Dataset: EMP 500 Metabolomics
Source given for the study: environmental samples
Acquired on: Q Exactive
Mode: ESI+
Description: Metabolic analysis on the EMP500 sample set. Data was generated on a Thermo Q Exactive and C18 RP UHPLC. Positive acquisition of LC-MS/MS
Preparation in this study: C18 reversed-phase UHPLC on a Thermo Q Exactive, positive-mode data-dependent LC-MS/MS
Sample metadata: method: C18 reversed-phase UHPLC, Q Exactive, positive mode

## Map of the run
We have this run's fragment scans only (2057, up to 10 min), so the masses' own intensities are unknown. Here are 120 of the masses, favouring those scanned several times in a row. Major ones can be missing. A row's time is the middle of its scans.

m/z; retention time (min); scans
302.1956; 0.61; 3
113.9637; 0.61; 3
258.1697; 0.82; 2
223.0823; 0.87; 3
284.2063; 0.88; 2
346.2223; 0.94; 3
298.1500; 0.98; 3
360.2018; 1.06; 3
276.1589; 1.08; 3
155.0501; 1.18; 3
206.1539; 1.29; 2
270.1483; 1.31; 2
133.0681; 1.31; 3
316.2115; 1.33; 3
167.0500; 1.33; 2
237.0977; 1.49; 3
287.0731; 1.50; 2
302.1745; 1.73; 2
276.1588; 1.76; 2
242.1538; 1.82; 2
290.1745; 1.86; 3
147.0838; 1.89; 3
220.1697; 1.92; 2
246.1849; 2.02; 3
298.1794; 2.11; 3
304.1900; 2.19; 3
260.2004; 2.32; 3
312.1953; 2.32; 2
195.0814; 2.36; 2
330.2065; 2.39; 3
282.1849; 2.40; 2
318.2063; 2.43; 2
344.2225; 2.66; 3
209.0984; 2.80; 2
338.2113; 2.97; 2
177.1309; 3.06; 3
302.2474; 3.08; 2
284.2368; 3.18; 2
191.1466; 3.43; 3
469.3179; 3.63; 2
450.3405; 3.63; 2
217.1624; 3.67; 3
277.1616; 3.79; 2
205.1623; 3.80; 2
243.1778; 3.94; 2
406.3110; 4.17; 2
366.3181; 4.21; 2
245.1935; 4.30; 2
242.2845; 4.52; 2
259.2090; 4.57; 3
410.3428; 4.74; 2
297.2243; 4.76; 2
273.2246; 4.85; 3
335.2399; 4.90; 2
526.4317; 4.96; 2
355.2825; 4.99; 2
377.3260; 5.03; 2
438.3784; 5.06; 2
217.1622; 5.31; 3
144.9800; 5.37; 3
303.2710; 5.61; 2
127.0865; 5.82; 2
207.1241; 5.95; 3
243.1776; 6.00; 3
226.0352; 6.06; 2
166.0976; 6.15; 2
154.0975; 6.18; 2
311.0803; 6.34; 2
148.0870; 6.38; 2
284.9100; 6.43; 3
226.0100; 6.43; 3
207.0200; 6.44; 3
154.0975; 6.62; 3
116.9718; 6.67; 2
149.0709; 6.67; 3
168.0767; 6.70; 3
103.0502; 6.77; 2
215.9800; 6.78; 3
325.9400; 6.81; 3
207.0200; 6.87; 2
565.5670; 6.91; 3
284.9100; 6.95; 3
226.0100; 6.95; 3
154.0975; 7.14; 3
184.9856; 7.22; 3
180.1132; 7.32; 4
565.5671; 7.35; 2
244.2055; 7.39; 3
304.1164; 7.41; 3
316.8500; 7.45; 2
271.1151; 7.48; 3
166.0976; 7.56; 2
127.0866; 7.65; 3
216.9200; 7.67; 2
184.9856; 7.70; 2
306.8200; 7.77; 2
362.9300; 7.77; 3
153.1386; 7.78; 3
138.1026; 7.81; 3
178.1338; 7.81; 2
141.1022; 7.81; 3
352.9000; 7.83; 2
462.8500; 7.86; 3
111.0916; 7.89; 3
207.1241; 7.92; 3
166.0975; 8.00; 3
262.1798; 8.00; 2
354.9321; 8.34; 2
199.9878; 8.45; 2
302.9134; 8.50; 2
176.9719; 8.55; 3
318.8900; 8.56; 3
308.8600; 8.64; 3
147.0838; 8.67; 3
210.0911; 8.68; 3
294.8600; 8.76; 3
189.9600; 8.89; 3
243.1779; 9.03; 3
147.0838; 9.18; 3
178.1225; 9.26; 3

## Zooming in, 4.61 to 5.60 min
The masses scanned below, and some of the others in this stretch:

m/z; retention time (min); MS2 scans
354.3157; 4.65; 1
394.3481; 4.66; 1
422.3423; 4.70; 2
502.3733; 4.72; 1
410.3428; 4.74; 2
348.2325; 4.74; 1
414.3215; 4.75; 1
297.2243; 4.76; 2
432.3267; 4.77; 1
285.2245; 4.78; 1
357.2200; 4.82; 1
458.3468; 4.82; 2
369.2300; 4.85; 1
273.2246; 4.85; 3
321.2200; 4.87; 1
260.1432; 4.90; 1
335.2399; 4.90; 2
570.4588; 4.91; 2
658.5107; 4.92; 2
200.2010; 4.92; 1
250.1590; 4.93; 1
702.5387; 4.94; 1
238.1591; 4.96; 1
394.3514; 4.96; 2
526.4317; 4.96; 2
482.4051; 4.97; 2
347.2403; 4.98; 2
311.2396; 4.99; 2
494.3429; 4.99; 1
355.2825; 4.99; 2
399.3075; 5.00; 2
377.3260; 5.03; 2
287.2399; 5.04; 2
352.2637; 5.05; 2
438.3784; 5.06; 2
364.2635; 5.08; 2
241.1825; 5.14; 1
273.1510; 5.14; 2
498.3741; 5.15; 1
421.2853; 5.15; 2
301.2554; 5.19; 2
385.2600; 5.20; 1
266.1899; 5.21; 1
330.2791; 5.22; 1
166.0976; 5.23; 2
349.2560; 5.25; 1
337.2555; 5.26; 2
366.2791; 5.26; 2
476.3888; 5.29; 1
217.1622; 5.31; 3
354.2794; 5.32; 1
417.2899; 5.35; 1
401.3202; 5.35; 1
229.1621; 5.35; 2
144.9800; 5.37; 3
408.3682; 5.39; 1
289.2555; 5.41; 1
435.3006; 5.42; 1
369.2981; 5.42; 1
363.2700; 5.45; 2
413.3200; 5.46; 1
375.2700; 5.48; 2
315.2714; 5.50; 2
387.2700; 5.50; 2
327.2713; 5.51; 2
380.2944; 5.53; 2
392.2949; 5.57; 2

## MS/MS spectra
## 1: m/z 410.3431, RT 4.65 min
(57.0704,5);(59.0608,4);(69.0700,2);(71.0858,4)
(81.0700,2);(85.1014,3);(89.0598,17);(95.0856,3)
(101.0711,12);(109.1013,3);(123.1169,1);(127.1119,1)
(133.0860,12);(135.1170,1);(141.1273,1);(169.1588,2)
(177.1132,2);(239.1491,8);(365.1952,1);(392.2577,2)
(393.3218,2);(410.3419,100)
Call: Low-mass fragments fit 135.1170 C10H15+, 123.1169 C9H15+, 109.1013 C8H13+, 101.0711 C4H9N2O+, 95.0856 C7H11+, 89.0598 C4H9O2+, 85.1014 C6H13+, 81.0700 C6H9+, 71.0858 C5H11+, 69.0700 C5H9+, 59.0608 C2H7N2+, 57.0704 C4H9+. Often a marker: 89.0598 (polyethylene glycol unit); isomers are possible.

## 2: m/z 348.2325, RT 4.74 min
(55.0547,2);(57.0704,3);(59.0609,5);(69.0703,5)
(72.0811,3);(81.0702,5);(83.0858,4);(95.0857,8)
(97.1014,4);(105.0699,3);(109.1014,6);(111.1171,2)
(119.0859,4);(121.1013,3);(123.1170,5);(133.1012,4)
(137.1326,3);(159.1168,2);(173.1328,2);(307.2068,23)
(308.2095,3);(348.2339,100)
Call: Formula only (level 4): ion C24H30NO+; adduct uncertain.
Peaks:
55.0547 = C4H7+
57.0704 = C4H9+
69.0703 = C5H9+
72.0811 = C4H10N+
81.0702 = C6H9+
83.0858 = C6H11+
95.0857 = C7H11+
97.1014 = C7H13+
105.0699 = C8H9+
109.1014 = C8H13+
111.1171 = C8H15+
119.0859 = C9H11+
121.1013 = C9H13+
123.1170 = C9H15+
133.1012 = C10H13+
137.1326 = C10H17+
159.1168 = C12H15+
173.1328 = C13H17+
307.2068 = C22H27O+ (C2H3N lost)
348.2339 = C24H30NO+ (precursor)

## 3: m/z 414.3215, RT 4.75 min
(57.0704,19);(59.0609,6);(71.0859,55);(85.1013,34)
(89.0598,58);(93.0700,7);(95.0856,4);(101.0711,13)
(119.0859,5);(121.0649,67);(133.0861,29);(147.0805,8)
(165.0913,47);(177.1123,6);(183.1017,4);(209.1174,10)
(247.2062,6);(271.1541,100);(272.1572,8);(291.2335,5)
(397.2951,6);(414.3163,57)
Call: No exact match. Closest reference: MG 18:3 ([M+NH4]+ 370.2952), shifted by +44.0262 (+C2H4O). Likely C23H40O5, observed as [M+NH4]+. The scaffold is a hypothesis.
Peaks:
57.0704 = C4H9+
71.0859 = C5H11+
85.1013 = C6H13+
93.0700 = C7H9+
121.0649 = C8H9O+
147.0805 = C10H11O+
165.0913 = C10H13O2+
183.1017 = C10H15O3+
209.1174 = C12H17O3+
271.1541 = C14H23O5+

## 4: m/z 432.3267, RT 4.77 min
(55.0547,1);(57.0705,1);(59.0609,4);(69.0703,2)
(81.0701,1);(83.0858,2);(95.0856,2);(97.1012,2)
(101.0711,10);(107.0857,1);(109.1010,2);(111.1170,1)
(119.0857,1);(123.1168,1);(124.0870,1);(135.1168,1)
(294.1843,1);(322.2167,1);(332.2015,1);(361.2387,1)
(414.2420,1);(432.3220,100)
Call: Low-mass fragments fit 135.1168 C10H15+, 123.1168 C9H15+, 119.0857 C9H11+, 111.1170 C8H15+, 109.1010 C8H13+, 107.0857 C8H11+, 101.0711 C4H9N2O+, 97.1012 C7H13+, 95.0856 C7H11+, 83.0858 C6H11+, 81.0701 C6H9+, 69.0703 C5H9+, 59.0609 C2H7N2+, 57.0705 C4H9+, 55.0547 C4H7+.

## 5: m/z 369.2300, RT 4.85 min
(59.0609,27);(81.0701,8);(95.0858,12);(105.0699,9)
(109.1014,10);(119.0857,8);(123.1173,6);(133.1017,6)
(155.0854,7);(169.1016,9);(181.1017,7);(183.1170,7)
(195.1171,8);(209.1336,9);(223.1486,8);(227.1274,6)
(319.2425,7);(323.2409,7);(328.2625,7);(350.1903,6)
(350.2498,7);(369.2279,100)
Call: Low-mass fragments fit 169.1016 C13H13+, 155.0854 C12H11+, 133.1017 C10H13+, 123.1173 C9H15+, 119.0857 C9H11+, 109.1014 C8H13+, 105.0699 C8H9+, 95.0858 C7H11+, 81.0701 C6H9+, 59.0609 C2H7N2+.

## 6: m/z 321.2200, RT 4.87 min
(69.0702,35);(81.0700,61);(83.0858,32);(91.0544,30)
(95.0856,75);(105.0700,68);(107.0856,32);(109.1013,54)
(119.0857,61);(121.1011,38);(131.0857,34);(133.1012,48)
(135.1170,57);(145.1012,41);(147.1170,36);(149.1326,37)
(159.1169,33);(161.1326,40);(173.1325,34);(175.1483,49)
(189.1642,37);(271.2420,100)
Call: Low-mass fragments fit 173.1325 C13H17+, 161.1326 C12H17+, 159.1169 C12H15+, 149.1326 C11H17+, 147.1170 C11H15+, 145.1012 C11H13+, 135.1170 C10H15+, 133.1012 C10H13+, 131.0857 C10H11+, 121.1011 C9H13+, 119.0857 C9H11+, 109.1013 C8H13+, 107.0856 C8H11+, 105.0700 C8H9+, 95.0856 C7H11+, 91.0544 C7H7+, 83.0858 C6H11+, 81.0700 C6H9+, 69.0702 C5H9+. Often a marker: 91.0544 (benzyl or tropylium); isomers are possible.

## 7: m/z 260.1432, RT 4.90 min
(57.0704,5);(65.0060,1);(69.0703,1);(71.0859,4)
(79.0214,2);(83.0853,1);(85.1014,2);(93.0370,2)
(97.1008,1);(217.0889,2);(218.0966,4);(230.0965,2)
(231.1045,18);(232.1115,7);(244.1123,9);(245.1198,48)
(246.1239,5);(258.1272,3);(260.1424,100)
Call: Likely formula C19H17N ([M+H]+, ion C19H18N+).
Peaks:
57.0704 = C4H9+
71.0859 = C5H11+
218.0966 = C16H12N+ (C3H6 lost)
231.1045 = C17H13N+•
232.1115 = C17H14N+ (C2H4 lost)
244.1123 = C18H14N+ (CH4 lost)
245.1198 = C18H15N+•
260.1424 = C19H18N+ (precursor)

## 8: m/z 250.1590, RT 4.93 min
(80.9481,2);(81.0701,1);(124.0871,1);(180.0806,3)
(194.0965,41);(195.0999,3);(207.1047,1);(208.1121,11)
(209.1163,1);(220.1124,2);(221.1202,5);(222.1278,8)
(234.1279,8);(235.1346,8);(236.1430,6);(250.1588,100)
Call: Likely formula C18H19N ([M+H]+, ion C18H20N+).
Peaks:
180.0806 = C13H10N+ (C5H10 lost)
194.0965 = C14H12N+ (C4H8 lost)
208.1121 = C15H14N+ (C3H6 lost)
221.1202 = C16H15N+•
222.1278 = C16H16N+ (C2H4 lost)
234.1279 = C17H16N+ (CH4 lost)
235.1346 = C17H17N+•
236.1430 = C17H18N+ (CH2 lost)
250.1588 = C18H20N+ (precursor)

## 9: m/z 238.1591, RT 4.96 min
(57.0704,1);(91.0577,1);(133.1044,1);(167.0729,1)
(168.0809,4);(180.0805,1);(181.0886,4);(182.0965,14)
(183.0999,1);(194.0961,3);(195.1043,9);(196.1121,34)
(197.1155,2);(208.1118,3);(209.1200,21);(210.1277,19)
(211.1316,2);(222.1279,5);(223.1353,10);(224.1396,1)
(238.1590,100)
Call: Ion formula C17H20N+; adduct and structure open. Class: Indoles and derivatives.
Peaks:
168.0809 = C12H10N+ (C5H10 lost)
181.0886 = C13H11N+•
182.0965 = C13H12N+ (C4H8 lost)
194.0961 = C14H12N+ (C3H8 lost)
195.1043 = C14H13N+•
196.1121 = C14H14N+ (C3H6 lost)
208.1118 = C15H14N+ (C2H6 lost)
209.1200 = C15H15N+•
210.1277 = C15H16N+ (C2H4 lost)
222.1279 = C16H16N+ (CH4 lost)
223.1353 = C16H17N+•
238.1590 = C17H20N+ (precursor)

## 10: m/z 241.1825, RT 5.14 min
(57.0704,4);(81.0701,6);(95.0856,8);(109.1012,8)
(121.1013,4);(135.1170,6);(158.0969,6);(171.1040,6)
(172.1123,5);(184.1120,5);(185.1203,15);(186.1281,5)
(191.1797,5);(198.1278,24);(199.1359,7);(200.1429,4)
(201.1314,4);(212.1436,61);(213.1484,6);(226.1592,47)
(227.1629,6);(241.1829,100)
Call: Losses from the precursor: C3H6 to 199.1359, C4H8 to 185.1203. Low-mass fragments fit 172.1123 C12H14N+.

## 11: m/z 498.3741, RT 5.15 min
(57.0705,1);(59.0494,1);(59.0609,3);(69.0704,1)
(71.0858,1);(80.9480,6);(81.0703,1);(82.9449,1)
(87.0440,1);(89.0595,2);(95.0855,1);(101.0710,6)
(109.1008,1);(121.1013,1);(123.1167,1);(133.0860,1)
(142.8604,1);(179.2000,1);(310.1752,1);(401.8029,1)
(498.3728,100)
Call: Low-mass fragments fit 123.1167 C9H15+, 121.1013 C9H13+, 109.1008 C8H13+, 101.0710 C4H9N2O+, 95.0855 C7H11+, 89.0595 C4H9O2+, 87.0440 C4H7O2+, 81.0703 C6H9+, 71.0858 C5H11+, 69.0704 C5H9+, 59.0609 C2H7N2+, 59.0494 C3H7O+, 57.0705 C4H9+. Often a marker: 89.0595 (polyethylene glycol unit); isomers are possible.

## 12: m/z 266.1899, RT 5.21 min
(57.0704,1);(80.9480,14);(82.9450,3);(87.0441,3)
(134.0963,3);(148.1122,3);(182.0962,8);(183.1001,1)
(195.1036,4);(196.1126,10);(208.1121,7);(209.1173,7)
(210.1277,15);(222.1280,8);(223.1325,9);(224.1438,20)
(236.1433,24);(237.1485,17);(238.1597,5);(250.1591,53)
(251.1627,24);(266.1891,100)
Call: Likely formula C19H23N ([M+H]+, ion C19H24N+).
Peaks:
134.0963 = C9H12N+
148.1122 = C10H14N+
182.0962 = C13H12N+ (C6H12 lost)
196.1126 = C14H14N+ (C5H10 lost)
208.1121 = C15H14N+ (C4H10 lost)
210.1277 = C15H16N+ (C4H8 lost)
222.1280 = C16H16N+ (C3H8 lost)
224.1438 = C16H18N+ (C3H6 lost)
236.1433 = C17H18N+ (C2H6 lost)
238.1597 = C17H20N+ (C2H4 lost)
250.1591 = C18H20N+ (CH4 lost)
266.1891 = C19H24N+ (precursor)

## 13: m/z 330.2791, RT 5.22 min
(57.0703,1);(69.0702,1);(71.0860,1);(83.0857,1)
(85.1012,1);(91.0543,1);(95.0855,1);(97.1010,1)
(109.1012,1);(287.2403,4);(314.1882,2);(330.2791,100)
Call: Best ion formula, uncertain: C22H36NO+.
Peaks:
57.0703 = C4H9+
69.0702 = C5H9+
71.0860 = C5H11+
83.0857 = C6H11+
85.1012 = C6H13+
91.0543 = C7H7+
95.0855 = C7H11+
97.1010 = C7H13+
109.1012 = C8H13+
330.2791 = C22H36NO+ (precursor)

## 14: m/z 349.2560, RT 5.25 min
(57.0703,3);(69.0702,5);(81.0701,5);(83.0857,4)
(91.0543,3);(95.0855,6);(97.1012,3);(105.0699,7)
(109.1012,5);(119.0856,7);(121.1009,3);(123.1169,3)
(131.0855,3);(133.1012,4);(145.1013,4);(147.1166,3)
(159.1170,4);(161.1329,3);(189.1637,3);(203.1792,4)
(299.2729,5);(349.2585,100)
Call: Ranked ion formulas (unconfirmed): C22H37OS+ 0.82. Assuming C22H37OS+: assigned ions: 299.2729 C22H35+, 203.1792 C15H23+, 189.1637 C14H21+, 161.1329 C12H17+, 159.1170 C12H15+, 147.1166 C11H15+, 145.1013 C11H13+, 133.1012 C10H13+, 131.0855 C10H11+, 123.1169 C9H15+, 121.1009 C9H13+, 119.0856 C9H11+, 109.1012 C8H13+, 105.0699 C8H9+, 97.1012 C7H13+, 95.0855 C7H11+, 91.0543 C7H7+, 83.0857 C6H11+, 81.0701 C6H9+, 69.0702 C5H9+, 57.0703 C4H9+.

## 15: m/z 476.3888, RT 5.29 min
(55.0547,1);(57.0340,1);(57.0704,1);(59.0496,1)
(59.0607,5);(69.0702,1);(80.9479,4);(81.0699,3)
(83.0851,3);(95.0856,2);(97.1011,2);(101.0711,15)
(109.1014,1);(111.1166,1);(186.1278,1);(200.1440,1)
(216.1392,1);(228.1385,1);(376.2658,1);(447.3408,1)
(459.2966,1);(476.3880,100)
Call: Low-mass fragments fit 111.1166 C8H15+, 109.1014 C8H13+, 101.0711 C4H9N2O+, 97.1011 C7H13+, 95.0856 C7H11+, 83.0851 C6H11+, 81.0699 C6H9+, 69.0702 C5H9+, 59.0607 C2H7N2+, 59.0496 C3H7O+, 57.0704 C4H9+, 57.0340 C3H5O+, 55.0547 C4H7+.

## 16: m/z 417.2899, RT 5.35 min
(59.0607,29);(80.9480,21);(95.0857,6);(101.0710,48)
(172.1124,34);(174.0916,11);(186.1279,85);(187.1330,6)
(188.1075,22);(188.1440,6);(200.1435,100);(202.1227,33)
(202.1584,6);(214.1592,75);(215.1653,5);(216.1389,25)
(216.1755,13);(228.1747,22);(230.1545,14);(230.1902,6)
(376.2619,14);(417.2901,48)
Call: Likely formula C28H36N2O ([M+H]+, ion C28H37N2O+).
Peaks:
59.0607 = C2H7N2+
95.0857 = C7H11+
101.0710 = C4H9N2O+
172.1124 = C12H14N+
174.0916 = C11H12NO+
186.1279 = C13H16N+
188.1075 = C12H14NO+
188.1440 = C13H18N+
200.1435 = C14H18N+
202.1227 = C13H16NO+
202.1584 = C14H20N+
214.1592 = C15H20N+
216.1389 = C14H18NO+
216.1755 = C15H22N+
228.1747 = C16H22N+
230.1545 = C15H20NO+
230.1902 = C16H24N+
376.2619 = C26H34NO+ (C2H3N lost)
417.2901 = C28H37N2O+ (precursor)

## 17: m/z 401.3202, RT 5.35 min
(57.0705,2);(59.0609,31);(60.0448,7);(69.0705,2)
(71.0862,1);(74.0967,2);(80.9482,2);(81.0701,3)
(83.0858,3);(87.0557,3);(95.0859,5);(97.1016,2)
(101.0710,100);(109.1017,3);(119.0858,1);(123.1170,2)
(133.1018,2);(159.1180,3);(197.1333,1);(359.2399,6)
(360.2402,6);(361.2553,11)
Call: Low-mass fragments fit 101.0710 C4H9N2O+, 60.0448 C2H6NO+, 59.0609 C2H7N2+.

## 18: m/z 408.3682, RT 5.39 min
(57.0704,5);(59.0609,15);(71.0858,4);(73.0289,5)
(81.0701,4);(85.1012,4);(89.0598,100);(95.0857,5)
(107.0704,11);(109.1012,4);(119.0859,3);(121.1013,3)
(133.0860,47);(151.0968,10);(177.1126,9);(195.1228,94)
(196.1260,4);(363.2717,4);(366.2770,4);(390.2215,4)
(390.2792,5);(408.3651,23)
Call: [M+NH4]+ of C22H46O5; a weak lead is 2-[2-[2-(2-tetradecoxyethoxy)ethoxy]ethoxy]ethanol, CCCCCCCCCCCCCCOCCOCCOCCOCCO or something close to it. Class: Organooxygen compounds.
Peaks:
57.0704 = C4H9+
71.0858 = C5H11+
73.0289 = C3H5O2+
85.1012 = C6H13+
95.0857 = C7H11+
107.0704 = C4H11O3+
109.1012 = C8H13+
151.0968 = C6H15O4+
195.1228 = C8H19O5+
408.3651 = C22H50NO5+ (precursor)

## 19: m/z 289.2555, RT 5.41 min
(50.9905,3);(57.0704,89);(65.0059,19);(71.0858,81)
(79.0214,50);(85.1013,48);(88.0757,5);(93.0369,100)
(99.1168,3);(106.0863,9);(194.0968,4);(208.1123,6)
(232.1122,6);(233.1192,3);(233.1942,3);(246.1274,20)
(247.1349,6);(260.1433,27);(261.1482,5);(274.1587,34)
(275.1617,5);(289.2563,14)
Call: Low-mass fragments fit 85.1013 C6H13+, 71.0858 C5H11+, 57.0704 C4H9+.

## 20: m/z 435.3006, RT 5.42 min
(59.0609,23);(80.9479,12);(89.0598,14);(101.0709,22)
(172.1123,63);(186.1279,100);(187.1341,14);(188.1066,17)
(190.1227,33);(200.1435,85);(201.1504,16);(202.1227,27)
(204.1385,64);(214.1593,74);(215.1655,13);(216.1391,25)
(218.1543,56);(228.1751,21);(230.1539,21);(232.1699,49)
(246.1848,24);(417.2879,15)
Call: Best ion formula, uncertain: C28H39N2O2+.
Peaks:
59.0609 = C2H7N2+
101.0709 = C4H9N2O+
172.1123 = C12H14N+
186.1279 = C13H16N+
188.1066 = C12H14NO+
190.1227 = C12H16NO+
200.1435 = C14H18N+
201.1504 = C14H19N+•
202.1227 = C13H16NO+
204.1385 = C13H18NO+
214.1593 = C15H20N+
216.1391 = C14H18NO+
218.1543 = C14H20NO+
228.1751 = C16H22N+
230.1539 = C15H20NO+
232.1699 = C15H22NO+
246.1848 = C16H24NO+
417.2879 = C28H37N2O+ (H2O lost)

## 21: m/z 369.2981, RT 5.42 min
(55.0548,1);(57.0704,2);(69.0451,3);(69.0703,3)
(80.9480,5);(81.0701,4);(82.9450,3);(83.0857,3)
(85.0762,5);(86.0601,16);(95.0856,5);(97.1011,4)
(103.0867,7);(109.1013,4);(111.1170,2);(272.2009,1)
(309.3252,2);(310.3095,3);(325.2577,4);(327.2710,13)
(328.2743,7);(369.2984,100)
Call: Best ion formula, uncertain: C22H41O4+. A better scan would help confirm this.

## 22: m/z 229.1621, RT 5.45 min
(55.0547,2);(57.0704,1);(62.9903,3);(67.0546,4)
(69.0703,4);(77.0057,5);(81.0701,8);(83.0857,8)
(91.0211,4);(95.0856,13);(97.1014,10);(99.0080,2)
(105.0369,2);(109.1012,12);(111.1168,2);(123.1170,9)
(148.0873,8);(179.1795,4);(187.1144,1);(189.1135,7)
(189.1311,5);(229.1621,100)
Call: Likely formula C13H24OS ([M+H]+, ion C13H25OS+).
Peaks:
55.0547 = C4H7+
57.0704 = C4H9+
62.9903 = CH3OS+
67.0546 = C5H7+
69.0703 = C5H9+
77.0057 = C2H5OS+
81.0701 = C6H9+
83.0857 = C6H11+
91.0211 = C3H7OS+
95.0856 = C7H11+
97.1014 = C7H13+
105.0369 = C4H9OS+
109.1012 = C8H13+
111.1168 = C8H15+
123.1170 = C9H15+
179.1795 = C13H23+ (H2OS lost)
187.1144 = C10H19OS+ (C3H6 lost)
189.1311 = C10H21OS+ (C3H4 lost)
229.1621 = C13H25OS+ (precursor)

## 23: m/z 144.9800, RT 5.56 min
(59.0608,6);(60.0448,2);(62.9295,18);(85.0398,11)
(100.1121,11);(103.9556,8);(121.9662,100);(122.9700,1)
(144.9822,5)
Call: Likely inorganic or metal-containing ion. A better scan would help confirm this.

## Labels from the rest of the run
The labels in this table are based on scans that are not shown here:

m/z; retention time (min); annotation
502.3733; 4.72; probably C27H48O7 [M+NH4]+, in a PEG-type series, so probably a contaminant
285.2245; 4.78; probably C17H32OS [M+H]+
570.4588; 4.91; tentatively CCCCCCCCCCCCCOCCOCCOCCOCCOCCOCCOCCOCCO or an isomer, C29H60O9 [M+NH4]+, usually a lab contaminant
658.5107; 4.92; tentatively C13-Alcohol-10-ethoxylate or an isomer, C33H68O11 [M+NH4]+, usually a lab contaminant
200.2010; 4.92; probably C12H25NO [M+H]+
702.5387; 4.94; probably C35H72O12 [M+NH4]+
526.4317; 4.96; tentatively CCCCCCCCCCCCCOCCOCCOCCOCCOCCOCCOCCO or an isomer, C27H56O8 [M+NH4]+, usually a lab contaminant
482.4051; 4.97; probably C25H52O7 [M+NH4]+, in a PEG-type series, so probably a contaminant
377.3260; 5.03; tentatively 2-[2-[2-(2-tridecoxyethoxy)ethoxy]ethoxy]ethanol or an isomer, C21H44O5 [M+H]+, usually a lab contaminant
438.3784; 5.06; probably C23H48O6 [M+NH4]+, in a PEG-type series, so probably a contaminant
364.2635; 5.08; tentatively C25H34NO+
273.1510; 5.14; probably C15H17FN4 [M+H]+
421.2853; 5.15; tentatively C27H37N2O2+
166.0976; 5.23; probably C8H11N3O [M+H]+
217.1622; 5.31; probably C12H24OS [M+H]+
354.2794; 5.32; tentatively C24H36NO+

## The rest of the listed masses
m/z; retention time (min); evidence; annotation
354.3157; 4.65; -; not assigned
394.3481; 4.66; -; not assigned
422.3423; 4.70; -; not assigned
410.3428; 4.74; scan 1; not assigned
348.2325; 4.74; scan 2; C24H30NO+
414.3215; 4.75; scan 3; probably C23H40O5 [M+NH4]+, in a PEG-type series, so probably a contaminant
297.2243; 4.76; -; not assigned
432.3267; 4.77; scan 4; not assigned
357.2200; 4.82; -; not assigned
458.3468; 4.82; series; likely a PEG-type polymer or detergent, in a series 44.026 Da apart in neutral mass
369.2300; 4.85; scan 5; not assigned
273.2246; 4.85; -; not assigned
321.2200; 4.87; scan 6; not assigned
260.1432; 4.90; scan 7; probably C19H17N [M+H]+
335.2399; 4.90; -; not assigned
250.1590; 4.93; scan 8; probably C18H19N [M+H]+
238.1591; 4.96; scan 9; C17H20N+
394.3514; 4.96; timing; probably [M+NH4]+ of the molecule that gives 377.3260 (C21H44O5), usually a lab contaminant
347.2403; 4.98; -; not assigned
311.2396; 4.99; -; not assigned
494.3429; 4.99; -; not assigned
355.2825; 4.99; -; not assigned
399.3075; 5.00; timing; probably [M+Na]+ of the molecule that gives 377.3260 (C21H44O5), usually a lab contaminant
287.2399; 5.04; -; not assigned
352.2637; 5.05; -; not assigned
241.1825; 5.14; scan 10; not assigned
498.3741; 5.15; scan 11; not assigned
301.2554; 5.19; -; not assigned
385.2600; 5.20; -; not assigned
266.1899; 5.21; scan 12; probably C19H23N [M+H]+
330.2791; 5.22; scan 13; tentatively C22H36NO+
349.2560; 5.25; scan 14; not assigned
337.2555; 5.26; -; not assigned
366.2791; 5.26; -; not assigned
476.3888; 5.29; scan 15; not assigned
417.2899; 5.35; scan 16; probably C28H36N2O [M+H]+
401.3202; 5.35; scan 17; not assigned
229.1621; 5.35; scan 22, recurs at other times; probably C13H24OS [M+H]+ (perhaps background, or a peak's tail)
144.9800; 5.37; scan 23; probably an inorganic or metal-containing ion
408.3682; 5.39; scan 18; tentatively 2-[2-[2-(2-tetradecoxyethoxy)ethoxy]ethoxy]ethanol or an isomer, C22H46O5 [M+NH4]+, usually a lab contaminant
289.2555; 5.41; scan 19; not assigned
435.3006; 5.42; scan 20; tentatively C28H39N2O2+
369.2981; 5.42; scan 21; tentatively C22H41O4+
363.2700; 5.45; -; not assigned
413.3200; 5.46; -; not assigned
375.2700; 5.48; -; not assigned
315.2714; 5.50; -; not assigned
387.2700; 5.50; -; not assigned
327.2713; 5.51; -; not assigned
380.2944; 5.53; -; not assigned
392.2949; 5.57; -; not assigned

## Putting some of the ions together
- At 5.03 min, 3 masses probably come from one molecule, tentatively 2-[2-[2-(2-tridecoxyethoxy)ethoxy]ethoxy]ethanol or an isomer (C21H44O5), usually a lab contaminant: 377.3260 [M+H]+, 399.3075 [M+Na]+ and 394.3514 [M+NH4]+.